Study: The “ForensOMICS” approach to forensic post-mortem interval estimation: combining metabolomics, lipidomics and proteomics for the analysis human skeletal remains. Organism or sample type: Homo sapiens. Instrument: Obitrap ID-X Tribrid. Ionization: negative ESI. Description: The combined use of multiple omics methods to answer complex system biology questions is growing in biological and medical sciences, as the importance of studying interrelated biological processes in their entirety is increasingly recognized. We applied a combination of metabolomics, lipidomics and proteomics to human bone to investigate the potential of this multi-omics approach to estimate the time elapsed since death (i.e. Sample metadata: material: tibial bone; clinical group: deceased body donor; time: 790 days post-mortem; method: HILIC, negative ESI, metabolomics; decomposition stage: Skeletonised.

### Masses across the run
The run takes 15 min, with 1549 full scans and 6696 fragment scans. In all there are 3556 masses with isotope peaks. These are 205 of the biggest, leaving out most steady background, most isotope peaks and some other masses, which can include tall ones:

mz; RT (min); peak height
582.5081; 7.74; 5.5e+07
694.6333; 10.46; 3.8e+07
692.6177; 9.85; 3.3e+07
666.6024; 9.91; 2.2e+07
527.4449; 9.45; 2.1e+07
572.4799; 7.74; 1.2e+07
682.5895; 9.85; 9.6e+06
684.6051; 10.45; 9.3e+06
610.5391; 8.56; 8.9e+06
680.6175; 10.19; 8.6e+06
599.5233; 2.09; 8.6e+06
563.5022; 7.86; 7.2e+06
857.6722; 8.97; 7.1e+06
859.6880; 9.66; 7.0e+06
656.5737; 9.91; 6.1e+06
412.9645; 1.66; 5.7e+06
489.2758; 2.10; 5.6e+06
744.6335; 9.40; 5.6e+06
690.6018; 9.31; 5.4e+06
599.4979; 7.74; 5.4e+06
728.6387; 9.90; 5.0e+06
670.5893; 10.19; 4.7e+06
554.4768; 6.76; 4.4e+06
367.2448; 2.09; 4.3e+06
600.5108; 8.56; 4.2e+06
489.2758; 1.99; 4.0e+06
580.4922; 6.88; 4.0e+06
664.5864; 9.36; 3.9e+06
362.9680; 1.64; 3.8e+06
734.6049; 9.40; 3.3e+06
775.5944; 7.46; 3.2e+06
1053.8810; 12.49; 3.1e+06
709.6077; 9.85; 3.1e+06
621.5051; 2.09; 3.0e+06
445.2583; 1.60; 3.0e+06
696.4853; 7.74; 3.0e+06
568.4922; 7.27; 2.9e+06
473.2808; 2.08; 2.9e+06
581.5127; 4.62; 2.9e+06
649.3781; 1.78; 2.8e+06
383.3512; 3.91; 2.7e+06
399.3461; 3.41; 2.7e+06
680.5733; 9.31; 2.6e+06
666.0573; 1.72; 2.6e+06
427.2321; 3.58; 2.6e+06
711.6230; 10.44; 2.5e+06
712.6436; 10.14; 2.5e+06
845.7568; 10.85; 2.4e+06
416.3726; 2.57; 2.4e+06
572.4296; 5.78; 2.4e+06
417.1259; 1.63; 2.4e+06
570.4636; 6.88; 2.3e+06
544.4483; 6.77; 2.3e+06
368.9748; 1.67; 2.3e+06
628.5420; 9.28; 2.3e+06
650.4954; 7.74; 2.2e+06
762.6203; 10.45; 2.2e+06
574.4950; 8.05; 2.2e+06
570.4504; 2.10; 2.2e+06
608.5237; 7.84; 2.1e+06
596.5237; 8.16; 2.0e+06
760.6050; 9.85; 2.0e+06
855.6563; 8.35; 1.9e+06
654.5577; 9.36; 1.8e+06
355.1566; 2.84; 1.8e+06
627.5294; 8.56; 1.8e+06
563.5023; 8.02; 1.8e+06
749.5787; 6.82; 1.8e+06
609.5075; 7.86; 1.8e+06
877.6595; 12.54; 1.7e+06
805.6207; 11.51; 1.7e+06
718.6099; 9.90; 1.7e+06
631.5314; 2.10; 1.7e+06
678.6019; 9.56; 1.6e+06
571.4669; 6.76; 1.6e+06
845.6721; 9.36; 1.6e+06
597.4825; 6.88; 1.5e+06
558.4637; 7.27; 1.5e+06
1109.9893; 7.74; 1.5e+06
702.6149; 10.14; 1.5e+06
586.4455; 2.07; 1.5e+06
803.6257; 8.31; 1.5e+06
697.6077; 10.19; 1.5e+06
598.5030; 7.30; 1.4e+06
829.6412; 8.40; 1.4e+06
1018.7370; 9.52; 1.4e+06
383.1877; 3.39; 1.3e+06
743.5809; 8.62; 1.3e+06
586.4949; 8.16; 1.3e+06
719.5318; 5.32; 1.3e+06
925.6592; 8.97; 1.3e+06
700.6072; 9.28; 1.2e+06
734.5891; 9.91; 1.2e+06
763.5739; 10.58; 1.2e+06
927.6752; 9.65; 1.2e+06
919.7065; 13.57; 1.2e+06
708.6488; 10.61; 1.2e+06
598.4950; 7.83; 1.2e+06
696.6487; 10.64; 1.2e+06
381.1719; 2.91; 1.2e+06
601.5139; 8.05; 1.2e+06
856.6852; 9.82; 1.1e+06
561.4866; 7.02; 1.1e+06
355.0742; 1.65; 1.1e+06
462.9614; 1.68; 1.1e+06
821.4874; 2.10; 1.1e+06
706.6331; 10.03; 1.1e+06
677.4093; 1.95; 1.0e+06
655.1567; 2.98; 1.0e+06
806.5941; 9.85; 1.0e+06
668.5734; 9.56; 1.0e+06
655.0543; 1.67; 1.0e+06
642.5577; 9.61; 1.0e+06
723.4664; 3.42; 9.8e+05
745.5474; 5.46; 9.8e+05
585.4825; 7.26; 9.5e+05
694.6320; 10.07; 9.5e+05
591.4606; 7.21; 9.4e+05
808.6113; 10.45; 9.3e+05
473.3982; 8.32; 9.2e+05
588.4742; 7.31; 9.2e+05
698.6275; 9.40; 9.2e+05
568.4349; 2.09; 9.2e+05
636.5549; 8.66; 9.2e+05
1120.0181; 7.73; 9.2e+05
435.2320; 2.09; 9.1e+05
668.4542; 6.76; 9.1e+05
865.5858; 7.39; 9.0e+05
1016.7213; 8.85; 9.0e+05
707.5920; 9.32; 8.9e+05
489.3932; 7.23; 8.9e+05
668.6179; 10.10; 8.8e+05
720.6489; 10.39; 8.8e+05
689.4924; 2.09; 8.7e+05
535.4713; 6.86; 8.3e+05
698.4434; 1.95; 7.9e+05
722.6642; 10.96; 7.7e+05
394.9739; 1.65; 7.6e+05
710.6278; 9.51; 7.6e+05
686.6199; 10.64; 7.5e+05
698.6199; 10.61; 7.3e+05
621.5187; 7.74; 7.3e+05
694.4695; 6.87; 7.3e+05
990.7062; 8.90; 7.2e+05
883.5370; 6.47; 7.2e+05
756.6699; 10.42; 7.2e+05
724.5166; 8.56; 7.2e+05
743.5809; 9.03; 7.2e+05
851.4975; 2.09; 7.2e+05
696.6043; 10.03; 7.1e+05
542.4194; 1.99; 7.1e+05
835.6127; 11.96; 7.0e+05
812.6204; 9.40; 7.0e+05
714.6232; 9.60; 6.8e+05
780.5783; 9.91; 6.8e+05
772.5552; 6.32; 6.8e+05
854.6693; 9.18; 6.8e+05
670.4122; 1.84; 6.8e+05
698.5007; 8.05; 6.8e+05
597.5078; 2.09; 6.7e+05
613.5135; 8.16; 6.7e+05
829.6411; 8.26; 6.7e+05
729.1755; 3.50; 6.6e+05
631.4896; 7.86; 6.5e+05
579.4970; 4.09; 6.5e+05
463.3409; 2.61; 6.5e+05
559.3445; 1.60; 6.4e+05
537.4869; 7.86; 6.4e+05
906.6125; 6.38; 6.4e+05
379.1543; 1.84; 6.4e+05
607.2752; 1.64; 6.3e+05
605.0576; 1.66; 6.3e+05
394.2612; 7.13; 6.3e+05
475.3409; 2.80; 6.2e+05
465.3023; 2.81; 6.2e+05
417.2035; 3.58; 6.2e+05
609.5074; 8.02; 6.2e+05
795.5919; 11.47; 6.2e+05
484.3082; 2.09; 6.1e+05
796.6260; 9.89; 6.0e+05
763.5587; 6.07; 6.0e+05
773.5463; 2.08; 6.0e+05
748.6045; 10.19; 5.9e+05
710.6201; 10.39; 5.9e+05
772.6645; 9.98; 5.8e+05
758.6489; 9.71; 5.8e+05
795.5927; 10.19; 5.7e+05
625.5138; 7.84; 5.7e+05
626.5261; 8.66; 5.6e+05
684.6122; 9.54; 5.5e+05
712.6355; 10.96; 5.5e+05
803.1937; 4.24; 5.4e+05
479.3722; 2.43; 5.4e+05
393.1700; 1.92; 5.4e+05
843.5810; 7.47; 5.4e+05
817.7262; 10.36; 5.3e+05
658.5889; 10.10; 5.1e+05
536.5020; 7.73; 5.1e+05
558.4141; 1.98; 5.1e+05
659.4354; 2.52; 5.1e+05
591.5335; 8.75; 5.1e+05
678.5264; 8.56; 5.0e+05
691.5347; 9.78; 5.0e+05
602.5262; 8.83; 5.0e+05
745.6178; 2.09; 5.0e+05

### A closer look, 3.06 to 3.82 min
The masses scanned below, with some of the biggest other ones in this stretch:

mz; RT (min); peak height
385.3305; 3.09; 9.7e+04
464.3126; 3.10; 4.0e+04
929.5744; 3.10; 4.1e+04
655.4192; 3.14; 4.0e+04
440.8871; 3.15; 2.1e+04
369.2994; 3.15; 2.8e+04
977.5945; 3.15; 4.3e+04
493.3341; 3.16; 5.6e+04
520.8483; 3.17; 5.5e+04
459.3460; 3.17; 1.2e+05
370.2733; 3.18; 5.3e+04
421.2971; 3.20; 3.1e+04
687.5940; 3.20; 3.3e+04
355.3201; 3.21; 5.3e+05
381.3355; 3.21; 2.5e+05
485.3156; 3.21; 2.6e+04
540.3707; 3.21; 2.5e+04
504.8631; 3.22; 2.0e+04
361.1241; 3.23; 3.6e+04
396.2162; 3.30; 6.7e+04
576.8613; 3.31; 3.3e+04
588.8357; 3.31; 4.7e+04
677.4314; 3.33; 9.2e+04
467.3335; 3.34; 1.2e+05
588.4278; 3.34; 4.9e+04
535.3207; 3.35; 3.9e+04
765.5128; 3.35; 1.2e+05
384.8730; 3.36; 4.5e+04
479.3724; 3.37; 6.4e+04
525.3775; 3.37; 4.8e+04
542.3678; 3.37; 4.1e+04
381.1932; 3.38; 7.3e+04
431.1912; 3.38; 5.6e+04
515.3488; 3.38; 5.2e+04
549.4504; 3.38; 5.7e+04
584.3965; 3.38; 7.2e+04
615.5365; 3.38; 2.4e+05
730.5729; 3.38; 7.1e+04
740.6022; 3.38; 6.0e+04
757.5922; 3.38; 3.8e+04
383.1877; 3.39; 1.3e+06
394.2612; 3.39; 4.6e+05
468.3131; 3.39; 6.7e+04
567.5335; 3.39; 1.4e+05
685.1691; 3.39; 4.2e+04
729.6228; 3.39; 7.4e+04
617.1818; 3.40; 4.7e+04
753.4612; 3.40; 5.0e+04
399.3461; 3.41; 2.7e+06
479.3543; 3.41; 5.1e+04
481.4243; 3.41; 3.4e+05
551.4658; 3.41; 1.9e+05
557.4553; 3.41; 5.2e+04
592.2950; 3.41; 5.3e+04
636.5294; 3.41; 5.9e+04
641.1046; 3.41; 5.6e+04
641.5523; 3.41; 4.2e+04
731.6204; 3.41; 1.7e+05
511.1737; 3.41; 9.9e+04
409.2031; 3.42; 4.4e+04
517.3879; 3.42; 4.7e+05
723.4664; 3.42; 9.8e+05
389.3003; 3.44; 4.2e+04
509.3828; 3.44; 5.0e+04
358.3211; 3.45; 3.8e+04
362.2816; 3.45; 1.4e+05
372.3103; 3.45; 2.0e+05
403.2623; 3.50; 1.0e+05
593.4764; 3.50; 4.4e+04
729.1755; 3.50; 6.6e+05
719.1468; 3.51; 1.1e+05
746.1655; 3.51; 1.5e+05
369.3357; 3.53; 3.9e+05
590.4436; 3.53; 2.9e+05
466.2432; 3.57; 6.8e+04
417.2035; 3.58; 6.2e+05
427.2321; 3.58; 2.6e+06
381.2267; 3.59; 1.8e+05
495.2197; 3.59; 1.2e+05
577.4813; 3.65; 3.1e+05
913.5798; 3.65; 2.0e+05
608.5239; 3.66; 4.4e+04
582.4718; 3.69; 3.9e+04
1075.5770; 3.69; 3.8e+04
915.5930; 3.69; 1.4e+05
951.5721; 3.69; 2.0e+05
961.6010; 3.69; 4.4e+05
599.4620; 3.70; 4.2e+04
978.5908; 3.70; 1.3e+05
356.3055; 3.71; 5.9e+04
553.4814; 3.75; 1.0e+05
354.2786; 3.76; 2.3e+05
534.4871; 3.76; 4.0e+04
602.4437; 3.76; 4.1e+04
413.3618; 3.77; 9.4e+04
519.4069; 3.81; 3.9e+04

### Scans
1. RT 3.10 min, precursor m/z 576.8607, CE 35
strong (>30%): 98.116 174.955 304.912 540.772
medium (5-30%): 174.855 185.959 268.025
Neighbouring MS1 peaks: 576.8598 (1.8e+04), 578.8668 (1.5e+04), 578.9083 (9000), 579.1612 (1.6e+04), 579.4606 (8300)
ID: Likely inorganic or metal-containing ion.

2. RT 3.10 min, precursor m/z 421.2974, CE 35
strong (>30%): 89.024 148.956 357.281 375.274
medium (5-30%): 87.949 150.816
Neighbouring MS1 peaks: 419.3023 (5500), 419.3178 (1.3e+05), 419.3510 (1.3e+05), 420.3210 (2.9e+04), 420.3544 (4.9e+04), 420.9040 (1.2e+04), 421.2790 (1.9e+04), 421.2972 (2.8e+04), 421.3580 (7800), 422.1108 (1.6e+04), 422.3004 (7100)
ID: Neutral losses: CH2O2 + H2O to 357.281. The spectrum may be mixed.

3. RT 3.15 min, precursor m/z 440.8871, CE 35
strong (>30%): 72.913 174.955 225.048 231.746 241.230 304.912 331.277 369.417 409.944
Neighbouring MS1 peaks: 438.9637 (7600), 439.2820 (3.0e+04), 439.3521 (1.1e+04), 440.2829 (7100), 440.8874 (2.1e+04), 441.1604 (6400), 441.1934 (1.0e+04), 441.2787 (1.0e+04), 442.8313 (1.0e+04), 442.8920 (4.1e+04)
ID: Likely inorganic or metal-containing ion. The spectrum may be mixed.

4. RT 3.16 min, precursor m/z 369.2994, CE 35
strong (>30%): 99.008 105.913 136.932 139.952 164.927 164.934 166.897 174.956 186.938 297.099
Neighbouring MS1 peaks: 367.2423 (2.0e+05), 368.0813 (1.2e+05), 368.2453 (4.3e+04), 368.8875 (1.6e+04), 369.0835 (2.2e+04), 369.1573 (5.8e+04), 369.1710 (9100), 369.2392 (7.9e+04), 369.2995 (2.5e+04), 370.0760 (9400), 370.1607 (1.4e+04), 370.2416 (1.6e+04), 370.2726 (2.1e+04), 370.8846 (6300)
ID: Best ion formula, uncertain: C22H41O4-. A better scan would help confirm this. Much of the strong signal is not assigned to this ion. The spectrum may be mixed.

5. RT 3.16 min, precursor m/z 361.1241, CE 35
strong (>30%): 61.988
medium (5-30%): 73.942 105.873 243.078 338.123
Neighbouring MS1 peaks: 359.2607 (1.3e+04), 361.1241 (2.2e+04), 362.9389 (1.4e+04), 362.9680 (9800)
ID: Tentative formulas, best first: C14H21N2O9- 0.18.

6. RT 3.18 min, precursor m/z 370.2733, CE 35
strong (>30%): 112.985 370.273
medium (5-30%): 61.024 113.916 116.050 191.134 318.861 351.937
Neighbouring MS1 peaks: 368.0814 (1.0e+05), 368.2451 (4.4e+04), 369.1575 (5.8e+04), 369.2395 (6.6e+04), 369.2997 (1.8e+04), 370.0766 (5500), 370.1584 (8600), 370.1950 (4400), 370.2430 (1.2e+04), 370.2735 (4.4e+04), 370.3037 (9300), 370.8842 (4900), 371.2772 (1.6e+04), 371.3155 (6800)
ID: Best ion formula, uncertain: C24H36NO2-. A better scan would help confirm this. The spectrum may be mixed.

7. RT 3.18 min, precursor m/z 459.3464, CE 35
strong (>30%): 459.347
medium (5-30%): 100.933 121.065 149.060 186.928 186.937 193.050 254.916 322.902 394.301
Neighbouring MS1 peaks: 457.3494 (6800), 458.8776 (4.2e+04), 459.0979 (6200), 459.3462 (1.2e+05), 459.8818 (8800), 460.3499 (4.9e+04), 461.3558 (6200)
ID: Composition C29H47O4-; not identified further.

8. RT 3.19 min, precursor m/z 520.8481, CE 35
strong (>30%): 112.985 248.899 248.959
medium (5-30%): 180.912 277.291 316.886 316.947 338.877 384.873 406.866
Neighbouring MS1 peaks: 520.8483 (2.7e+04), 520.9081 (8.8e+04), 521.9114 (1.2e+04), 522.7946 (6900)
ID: Likely inorganic or metal-containing ion. The spectrum may be mixed.

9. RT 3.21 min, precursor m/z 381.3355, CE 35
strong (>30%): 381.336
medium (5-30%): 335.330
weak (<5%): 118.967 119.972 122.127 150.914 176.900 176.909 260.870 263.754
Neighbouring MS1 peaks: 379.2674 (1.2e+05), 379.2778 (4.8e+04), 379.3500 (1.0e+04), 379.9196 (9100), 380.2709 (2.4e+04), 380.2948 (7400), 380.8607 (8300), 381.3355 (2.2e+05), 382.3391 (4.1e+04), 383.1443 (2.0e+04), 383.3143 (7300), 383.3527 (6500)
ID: Best ion formula, uncertain: C24H45O3-. A better scan would help confirm this.
Peak assignments:
  335.330: C23H43O-
  381.336: C24H45O3- (precursor)

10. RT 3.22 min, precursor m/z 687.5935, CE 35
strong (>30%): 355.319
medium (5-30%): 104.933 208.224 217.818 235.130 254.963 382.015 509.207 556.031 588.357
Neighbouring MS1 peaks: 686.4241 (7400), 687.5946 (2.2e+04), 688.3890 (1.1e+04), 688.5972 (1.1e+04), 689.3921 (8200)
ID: Tentative formulas, best first: C44H79O5- 0.21.

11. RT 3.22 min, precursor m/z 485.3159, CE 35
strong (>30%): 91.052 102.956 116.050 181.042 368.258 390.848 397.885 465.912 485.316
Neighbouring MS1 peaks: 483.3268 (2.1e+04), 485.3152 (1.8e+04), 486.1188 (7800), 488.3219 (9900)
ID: Composition C32H41N2O2-; not identified further. A better scan would help confirm this.

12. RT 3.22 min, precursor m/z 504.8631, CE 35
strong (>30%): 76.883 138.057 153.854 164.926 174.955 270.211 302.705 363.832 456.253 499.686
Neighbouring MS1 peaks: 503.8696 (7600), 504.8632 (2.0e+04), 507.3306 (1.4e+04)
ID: Likely inorganic or metal-containing ion.

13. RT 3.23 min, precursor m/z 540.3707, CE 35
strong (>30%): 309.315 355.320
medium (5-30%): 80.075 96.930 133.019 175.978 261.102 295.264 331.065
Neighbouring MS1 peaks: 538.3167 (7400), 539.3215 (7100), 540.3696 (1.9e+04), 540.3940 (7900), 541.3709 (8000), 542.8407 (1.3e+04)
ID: Tentative formulas, best first: C30H54NO5S- 0.27.

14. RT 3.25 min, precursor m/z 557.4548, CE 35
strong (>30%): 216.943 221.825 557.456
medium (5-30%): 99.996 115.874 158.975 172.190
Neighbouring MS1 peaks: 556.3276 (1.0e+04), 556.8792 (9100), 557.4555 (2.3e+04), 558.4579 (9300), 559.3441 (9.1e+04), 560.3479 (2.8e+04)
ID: Best ion formula, uncertain: C36H61O4-. A better scan would help confirm this. Much of the strong signal is not assigned to this ion.

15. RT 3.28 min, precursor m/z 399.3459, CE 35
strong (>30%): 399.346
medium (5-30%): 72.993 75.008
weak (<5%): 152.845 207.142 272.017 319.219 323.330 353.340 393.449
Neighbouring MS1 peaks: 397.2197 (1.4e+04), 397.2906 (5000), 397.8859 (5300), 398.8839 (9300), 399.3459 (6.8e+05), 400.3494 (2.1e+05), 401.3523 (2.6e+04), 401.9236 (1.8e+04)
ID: Composition C24H47O4-; not identified further.
Peak assignments:
  72.993: C2HO3-
  75.008: C2H3O3-
  323.330: C22H43O-
  353.340: C23H45O2-
  399.346: C24H47O4- (precursor)

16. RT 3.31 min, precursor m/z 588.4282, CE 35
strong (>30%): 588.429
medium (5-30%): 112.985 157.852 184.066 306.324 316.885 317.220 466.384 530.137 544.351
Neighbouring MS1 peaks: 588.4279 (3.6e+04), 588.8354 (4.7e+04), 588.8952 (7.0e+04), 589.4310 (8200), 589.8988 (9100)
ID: Composition C32H62NO6S-; not identified further. A better scan would help confirm this. The spectrum may be mixed.

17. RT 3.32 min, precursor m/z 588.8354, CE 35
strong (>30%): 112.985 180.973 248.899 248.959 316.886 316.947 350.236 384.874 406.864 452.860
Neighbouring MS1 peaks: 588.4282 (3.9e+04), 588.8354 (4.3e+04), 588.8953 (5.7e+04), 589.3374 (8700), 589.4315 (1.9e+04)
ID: Likely inorganic or metal-containing ion. The spectrum may be mixed.

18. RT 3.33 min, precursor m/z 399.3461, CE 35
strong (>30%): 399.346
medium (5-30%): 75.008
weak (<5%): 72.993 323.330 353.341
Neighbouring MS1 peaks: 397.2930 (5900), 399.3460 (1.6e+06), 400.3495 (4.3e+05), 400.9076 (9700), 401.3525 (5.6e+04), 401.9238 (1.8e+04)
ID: Composition C24H47O4-; not identified further.
Peak assignments:
  72.993: C2HO3-
  75.008: C2H3O3-
  323.330: C22H43O-
  353.341: C23H45O2-
  399.346: C24H47O4- (precursor)

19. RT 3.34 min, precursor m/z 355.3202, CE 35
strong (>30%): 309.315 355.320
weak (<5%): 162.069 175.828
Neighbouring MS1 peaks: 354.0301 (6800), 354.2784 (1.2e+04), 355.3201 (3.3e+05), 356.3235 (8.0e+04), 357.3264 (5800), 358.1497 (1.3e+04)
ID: Composition C22H43O3-; not identified further. Likely class: Fatty Acyls.
Peak assignments:
  309.315: C21H41O-
  355.320: C22H43O3- (precursor)

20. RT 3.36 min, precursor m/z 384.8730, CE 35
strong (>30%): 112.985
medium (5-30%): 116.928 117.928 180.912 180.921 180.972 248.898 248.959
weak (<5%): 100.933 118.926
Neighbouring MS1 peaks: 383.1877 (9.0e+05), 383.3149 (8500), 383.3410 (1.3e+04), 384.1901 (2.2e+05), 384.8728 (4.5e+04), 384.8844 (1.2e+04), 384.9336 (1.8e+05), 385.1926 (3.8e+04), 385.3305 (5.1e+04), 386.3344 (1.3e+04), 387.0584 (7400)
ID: Likely inorganic or metal-containing ion. The spectrum may be mixed.

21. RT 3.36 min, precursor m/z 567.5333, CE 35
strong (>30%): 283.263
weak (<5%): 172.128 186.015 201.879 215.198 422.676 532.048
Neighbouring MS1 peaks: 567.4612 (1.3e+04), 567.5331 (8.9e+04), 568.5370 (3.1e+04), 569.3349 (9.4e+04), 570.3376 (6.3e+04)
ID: Best ion formula, uncertain: C36H71O4-.
Peak assignments:
  283.263: C18H35O2-

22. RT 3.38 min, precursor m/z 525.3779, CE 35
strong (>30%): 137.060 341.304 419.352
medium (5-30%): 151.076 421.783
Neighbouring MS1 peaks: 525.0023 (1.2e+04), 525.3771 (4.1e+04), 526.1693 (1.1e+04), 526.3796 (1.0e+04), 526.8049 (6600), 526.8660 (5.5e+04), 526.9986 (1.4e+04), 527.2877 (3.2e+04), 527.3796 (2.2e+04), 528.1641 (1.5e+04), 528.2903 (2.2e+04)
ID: Composition C30H53O7-; not identified further. A better scan would help confirm this.
Peak assignments:
  137.060: C8H9O2-
  151.076: C9H11O2-
  341.304: C21H41O3-
  419.352: C27H47O3-

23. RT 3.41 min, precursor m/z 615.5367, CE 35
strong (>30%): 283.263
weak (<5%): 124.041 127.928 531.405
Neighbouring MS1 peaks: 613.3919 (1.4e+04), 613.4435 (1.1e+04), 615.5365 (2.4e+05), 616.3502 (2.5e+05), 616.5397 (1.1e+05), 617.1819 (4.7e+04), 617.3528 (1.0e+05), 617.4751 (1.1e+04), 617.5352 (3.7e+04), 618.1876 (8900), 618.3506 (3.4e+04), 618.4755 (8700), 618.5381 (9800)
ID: Composition C40H71O4-; not identified further. A better scan would help confirm this.
Peak assignments:
  283.263: C18H35O2-

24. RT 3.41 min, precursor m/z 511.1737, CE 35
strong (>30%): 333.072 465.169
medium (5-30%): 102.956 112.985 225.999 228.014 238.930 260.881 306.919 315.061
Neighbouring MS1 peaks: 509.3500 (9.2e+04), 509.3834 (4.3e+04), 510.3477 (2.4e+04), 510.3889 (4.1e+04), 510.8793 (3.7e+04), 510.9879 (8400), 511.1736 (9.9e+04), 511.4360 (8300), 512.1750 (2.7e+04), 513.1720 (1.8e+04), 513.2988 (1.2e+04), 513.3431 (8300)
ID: Neutral losses: CH2O2 to 465.169. Tentative formulas, best first: C27H31N2O4S2- 0.19.

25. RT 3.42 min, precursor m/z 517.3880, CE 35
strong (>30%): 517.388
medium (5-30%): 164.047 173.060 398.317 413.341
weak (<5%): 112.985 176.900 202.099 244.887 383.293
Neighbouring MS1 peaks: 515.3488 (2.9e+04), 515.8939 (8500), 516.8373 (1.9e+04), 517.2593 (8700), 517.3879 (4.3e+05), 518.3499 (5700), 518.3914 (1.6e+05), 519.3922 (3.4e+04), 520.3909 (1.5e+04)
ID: Tentative formulas, best first: C32H53O5- 0.58. If right, neutral C32H54O5, [M-H]-. If C32H53O5-: assigned product ions: 413.341 C28H45O2-, 383.293 C26H39O2-, 173.060 C11H9O2-.

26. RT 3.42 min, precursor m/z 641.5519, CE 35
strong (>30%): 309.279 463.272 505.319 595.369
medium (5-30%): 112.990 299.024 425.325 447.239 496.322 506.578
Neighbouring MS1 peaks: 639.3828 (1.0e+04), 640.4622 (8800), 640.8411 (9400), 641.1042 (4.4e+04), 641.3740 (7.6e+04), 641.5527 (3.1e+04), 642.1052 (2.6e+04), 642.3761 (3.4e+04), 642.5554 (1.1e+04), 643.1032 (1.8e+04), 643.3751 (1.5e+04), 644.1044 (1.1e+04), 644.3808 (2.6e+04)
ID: C42H73O4-; most likely C42H74O4 as [M-H]-. No structure assigned. Much of the strong signal is not assigned to this ion. The spectrum may be mixed.

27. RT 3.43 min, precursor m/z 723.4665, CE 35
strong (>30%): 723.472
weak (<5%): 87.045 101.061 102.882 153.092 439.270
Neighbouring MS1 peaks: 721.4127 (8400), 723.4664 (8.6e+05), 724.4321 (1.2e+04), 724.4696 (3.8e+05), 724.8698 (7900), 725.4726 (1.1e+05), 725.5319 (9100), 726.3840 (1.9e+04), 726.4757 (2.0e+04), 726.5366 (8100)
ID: Tentatively Nigericin, COC1CC(CC2CCC(C)C(C(C)C(=O)O)O2)OC2(OC(C)(C3CCC(C)(C4OC(C5OC(O)(CO)C(C)CC5C)CC4C)O3)CC2C)C1C (C40H68O11, [M-H]-).
Chance of each structure for C40H68O11 [M-H]-:
  Nigericin, COC1CC(CC2CCC(C)C(C(C)C(=O)O)O2)OC2(OC(C)(C3CCC(C)(C4OC(C5OC(O)(CO)C(C)CC5C)CC4C)O3)CC2C)C1C 58%
  CC1CC(C)C(O)(CO)OC1C1CC(C)C(C2(C)CCC(C3(C)CC(C)C4(OC(CC5CCC(C)C(C(C)C(=O)O)O5)CC(CO)C4C)O3)O2)O1 12%
  Abierixin, COC1CC(CC(O)CCC(C)C=C(C)C(=O)O)OC2(OC(C)(C3CCC(C)(C4OC(C5OC(O)(CO)C(C)CC5C)CC4C)O3)CC2C)C1C 10%
  COC1CC(CC2CCC(C)C(C(C)C(=O)O)O2)OC2(OC(C)(C(O)=CCC(C)C(O)=C(C)CCC3OC(O)(CO)C(C)CC3C)CC2C)C1C 4%
  not listed 16%
Peak assignments:
  87.045: C4H7O2-
  101.061: C5H9O2-
  153.092: C9H13O2-
  439.270: C24H39O7-
  723.472: C40H67O11- (precursor)

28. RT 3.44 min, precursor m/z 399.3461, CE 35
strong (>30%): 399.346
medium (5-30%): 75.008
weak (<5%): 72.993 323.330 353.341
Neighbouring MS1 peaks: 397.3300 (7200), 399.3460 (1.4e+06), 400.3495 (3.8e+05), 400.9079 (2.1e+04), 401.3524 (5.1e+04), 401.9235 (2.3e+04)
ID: Composition C24H47O4-; not identified further.
Peak assignments:
  72.993: C2HO3-
  75.008: C2H3O3-
  323.330: C22H43O-
  353.341: C23H45O2-
  399.346: C24H47O4- (precursor)

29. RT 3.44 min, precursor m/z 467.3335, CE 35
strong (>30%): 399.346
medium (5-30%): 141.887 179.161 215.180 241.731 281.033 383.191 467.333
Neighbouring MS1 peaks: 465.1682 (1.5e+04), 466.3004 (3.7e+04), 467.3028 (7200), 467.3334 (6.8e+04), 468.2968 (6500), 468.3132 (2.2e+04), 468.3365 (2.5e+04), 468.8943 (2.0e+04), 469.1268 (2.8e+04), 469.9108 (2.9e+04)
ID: [M-H+HCOONa]- of C24H48O4; a weak lead is 2,3-dihydroxytetracosanoic acid, CCCCCCCCCCCCCCCCCCCCCC(O)C(O)C(=O)O or something close to it. This ion alone may not settle the call.
Peak assignments:
  215.180: C16H23-
  399.346: C24H47O4-
  467.333: C25H48NaO6- (precursor)

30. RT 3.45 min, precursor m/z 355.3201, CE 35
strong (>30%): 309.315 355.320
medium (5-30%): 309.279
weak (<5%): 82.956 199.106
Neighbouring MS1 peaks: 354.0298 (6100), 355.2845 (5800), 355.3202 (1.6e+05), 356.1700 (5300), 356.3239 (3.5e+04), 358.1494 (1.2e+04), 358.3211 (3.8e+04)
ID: Composition C22H43O3-; not identified further. Likely class: Fatty Acyls.
Peak assignments:
  309.279: C20H37O2-
  309.315: C21H41O-
  355.320: C22H43O3- (precursor)

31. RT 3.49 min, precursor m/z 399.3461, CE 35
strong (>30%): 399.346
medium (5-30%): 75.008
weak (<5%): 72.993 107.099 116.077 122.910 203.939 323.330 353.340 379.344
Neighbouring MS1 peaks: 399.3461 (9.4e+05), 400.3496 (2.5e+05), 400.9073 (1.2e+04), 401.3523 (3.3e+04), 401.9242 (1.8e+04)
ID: Composition C24H47O4-; not identified further.
Peak assignments:
  72.993: C2HO3-
  75.008: C2H3O3-
  323.330: C22H43O-
  353.340: C23H45O2-
  399.346: C24H47O4- (precursor)

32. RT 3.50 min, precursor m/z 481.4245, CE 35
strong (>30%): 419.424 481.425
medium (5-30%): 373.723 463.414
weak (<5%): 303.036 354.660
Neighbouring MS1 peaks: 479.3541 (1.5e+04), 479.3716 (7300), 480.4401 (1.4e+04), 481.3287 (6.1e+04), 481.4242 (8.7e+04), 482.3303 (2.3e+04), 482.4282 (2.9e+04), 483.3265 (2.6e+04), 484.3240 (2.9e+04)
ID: Composition C30H57O4-; not identified further. Likely class: Fatty Acyls.
Chance of each structure for C30H58O4 [M-H]-:
  Equisetolic acid, O=C(O)CCCCCCCCCCCCCCCCCCCCCCCCCCCCC(=O)O 26%
  13,14-Dimethyloctacosanedioic acid, CC(CCCCCCCCCCCCCC(=O)O)C(C)CCCCCCCCCCCC(=O)O 17%
  2-ethyl-2,3-dihexylhexadecanedioic acid, CCCCCCC(CCCCCCCCCCCCC(=O)O)C(CC)(CCCCCC)C(=O)O 10%
  not listed 47%
Peak assignments:
  419.424: C29H55O-
  463.414: C30H55O3-
  481.425: C30H57O4- (precursor)

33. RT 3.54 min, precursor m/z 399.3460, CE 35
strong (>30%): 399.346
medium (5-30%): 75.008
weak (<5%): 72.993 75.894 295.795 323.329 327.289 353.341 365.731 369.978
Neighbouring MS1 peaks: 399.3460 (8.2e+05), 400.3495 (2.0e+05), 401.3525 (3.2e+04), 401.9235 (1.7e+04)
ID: Composition C24H47O4-; not identified further.
Peak assignments:
  72.993: C2HO3-
  75.008: C2H3O3-
  323.329: C22H43O-
  327.289: C20H39O3-
  353.341: C23H45O2-
  399.346: C24H47O4- (precursor)

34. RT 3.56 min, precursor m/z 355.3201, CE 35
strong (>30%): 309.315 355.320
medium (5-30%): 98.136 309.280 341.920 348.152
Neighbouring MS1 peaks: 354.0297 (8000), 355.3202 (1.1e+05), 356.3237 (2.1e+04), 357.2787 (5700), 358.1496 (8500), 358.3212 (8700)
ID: Composition C22H43O3-; not identified further. Likely class: Fatty Acyls.
Peak assignments:
  309.280: C20H37O2-
  309.315: C21H41O-
  355.320: C22H43O3- (precursor)

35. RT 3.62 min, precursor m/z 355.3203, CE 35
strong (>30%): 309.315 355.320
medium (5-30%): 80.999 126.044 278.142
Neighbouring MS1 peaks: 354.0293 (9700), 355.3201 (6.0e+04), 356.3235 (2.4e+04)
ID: Composition C22H43O3-; not identified further. Likely class: Fatty Acyls.
Peak assignments:
  309.315: C21H41O-
  355.320: C22H43O3- (precursor)

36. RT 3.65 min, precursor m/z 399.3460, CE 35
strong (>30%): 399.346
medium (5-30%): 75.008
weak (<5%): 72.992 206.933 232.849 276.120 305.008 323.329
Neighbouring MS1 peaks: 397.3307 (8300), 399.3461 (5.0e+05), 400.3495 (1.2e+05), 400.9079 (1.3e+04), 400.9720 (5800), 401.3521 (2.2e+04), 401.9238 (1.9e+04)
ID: Composition C24H47O4-; not identified further. Likely class: Fatty Acyls.
Peak assignments:
  72.992: C2HO3-
  75.008: C2H3O3-
  323.329: C22H43O-
  399.346: C24H47O4- (precursor)

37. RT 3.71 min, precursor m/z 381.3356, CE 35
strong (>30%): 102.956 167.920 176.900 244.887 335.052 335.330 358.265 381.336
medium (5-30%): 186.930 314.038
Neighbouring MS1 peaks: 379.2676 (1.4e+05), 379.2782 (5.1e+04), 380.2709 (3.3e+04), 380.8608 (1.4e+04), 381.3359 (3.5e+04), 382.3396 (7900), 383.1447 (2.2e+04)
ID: Composition C24H45O3-; not identified further. This ion alone may not settle the call. Much of the strong signal is not assigned to this ion.

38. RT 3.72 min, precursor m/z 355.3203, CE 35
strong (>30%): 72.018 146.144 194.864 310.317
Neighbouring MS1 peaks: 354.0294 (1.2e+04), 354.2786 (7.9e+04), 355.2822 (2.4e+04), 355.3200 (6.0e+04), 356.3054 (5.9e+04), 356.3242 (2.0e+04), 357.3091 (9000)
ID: Best ion formula, uncertain: C22H43O3-. A better scan would help confirm this. Much of the strong signal is not assigned to this ion.

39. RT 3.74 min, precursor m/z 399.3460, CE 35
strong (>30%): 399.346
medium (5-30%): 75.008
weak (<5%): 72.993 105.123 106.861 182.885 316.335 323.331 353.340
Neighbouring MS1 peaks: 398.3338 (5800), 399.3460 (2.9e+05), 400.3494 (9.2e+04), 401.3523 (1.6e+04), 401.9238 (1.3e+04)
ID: Composition C24H47O4-; not identified further.
Peak assignments:
  72.993: C2HO3-
  75.008: C2H3O3-
  323.331: C22H43O-
  353.340: C23H45O2-
  399.346: C24H47O4- (precursor)

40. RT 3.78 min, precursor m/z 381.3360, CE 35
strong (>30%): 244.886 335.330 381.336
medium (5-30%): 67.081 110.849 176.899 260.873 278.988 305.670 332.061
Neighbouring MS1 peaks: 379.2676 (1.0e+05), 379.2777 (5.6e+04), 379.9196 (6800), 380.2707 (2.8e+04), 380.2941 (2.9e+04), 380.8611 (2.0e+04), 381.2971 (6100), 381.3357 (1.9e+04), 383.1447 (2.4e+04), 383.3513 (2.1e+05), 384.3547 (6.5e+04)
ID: Composition C24H45O3-; not identified further. This ion alone may not settle the call. Much of the strong signal is not assigned to this ion. The spectrum may be mixed.

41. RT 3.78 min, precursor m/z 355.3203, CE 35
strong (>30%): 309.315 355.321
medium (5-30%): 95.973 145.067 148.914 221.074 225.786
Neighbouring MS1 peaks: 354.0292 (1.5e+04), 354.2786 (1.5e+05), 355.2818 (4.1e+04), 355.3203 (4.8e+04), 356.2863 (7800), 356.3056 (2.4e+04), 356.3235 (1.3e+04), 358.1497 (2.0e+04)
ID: Best ion formula, uncertain: C22H43O3-.

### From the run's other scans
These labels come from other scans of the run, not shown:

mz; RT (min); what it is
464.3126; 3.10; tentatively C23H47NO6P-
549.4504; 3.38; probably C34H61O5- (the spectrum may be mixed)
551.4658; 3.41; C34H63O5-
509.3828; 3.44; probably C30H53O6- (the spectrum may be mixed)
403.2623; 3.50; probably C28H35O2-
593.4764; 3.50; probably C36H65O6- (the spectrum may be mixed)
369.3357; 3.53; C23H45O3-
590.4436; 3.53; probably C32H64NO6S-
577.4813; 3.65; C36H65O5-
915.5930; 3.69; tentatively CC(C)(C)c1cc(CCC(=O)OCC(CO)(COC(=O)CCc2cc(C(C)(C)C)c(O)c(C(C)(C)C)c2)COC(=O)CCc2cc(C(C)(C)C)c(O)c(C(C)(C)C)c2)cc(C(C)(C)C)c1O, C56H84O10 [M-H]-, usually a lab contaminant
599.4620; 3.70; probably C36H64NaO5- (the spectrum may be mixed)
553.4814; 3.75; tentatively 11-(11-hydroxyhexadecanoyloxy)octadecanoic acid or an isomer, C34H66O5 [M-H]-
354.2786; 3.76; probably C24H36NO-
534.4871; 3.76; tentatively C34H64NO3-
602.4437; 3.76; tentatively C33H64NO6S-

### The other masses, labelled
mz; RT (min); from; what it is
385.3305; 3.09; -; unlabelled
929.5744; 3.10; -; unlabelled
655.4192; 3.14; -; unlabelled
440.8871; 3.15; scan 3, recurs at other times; probably an inorganic or metal-containing ion (perhaps background, or a peak's tail)
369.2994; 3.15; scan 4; tentatively C22H41O4- (the spectrum may be mixed)
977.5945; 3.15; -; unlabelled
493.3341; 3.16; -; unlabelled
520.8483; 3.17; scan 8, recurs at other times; probably an inorganic or metal-containing ion (perhaps background, or a peak's tail)
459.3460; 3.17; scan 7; probably C29H47O4-
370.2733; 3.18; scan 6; tentatively C24H36NO2- (the spectrum may be mixed)
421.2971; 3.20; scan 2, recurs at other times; unlabelled (perhaps background, or a peak's tail)
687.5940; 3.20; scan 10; unlabelled
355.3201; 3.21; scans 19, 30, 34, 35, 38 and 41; C22H43O3-
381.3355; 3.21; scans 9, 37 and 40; tentatively C24H45O3-
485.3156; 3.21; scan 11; probably C32H41N2O2-
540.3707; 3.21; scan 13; unlabelled
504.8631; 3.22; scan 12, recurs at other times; probably an inorganic or metal-containing ion (perhaps background, or a peak's tail)
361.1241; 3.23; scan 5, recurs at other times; unlabelled (perhaps background, or a peak's tail)
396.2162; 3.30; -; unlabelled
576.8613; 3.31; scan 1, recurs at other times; probably an inorganic or metal-containing ion (perhaps background, or a peak's tail)
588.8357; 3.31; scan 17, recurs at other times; probably an inorganic or metal-containing ion (perhaps background, or a peak's tail)
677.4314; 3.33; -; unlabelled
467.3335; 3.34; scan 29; tentatively 2,3-dihydroxytetracosanoic acid or an isomer, C24H48O4 [M-H+HCOONa]-
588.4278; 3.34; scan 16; probably C32H62NO6S- (the spectrum may be mixed)
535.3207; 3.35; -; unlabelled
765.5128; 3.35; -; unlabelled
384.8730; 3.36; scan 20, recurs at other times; probably an inorganic or metal-containing ion (perhaps background, or a peak's tail)
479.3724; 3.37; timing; probably [M-H]- of the molecule that gives 525.3775 (C29H52O5)
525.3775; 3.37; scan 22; probably C30H53O7-, which with 479.3724, 515.3488 and 542.3678 fits [M+HCOO]- of C29H52O5
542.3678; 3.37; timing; probably [M+NO3]- of the molecule that gives 525.3775 (C29H52O5)
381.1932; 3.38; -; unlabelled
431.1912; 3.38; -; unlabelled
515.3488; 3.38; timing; probably [M+Cl]- of the molecule that gives 525.3775 (C29H52O5)
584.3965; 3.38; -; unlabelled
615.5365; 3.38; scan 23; probably C40H71O4-
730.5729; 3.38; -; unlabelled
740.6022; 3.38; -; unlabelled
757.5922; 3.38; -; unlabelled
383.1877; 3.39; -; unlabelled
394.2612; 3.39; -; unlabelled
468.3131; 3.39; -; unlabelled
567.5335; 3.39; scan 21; tentatively C36H71O4-
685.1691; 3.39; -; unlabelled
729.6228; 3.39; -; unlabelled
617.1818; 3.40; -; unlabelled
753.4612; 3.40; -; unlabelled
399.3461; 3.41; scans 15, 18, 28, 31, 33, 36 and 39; C24H47O4-
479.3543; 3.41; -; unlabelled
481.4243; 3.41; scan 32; C30H57O4-
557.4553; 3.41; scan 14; tentatively C36H61O4- (the spectrum may be mixed)
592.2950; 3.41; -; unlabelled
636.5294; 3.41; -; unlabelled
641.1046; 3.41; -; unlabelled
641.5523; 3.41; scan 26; probably C42H74O4 [M-H]- (the spectrum may be mixed)
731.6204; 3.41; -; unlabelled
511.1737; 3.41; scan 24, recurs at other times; unlabelled (perhaps background, or a peak's tail)
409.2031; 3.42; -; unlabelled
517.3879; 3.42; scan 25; unlabelled
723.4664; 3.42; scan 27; tentatively Nigericin, C40H68O11 [M-H]-
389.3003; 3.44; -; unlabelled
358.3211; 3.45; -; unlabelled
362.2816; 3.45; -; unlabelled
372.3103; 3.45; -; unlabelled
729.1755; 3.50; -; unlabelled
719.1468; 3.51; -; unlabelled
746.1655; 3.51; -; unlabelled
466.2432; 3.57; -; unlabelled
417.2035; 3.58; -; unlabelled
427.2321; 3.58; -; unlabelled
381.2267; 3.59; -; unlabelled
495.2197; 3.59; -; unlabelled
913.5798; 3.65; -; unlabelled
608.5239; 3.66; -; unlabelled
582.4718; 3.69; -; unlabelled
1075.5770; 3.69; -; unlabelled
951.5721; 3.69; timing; probably [M+Cl]- of the molecule that gives 915.5930 (C56H84O10), usually a lab contaminant
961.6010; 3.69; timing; probably [M+HCOO]- of the molecule that gives 915.5930 (C56H84O10), usually a lab contaminant
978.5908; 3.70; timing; probably [M+NO3]- of the molecule that gives 915.5930 (C56H84O10), usually a lab contaminant
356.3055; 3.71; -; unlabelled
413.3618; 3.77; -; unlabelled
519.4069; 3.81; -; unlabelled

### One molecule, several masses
- At 3.37 min, 4 masses probably come from one molecule, C29H52O5: 525.3775 [M+HCOO]-, 479.3724 [M-H]-, 515.3488 [M+Cl]- and 542.3678 [M+NO3]-.
- At 3.69 min, 4 masses probably come from one molecule, tentatively CC(C)(C)c1cc(CCC(=O)OCC(CO)(COC(=O)CCc2cc(C(C)(C)C)c(O)c(C(C)(C)C)c2)COC(=O)CCc2cc(C(C)(C)C)c(O)c(C(C)(C)C)c2)cc(C(C)(C)C)c1O (C56H84O10), usually a lab contaminant: 915.5930 [M-H]-, 961.6010 [M+HCOO]-, 951.5721 [M+Cl]- and 978.5908 [M+NO3]-.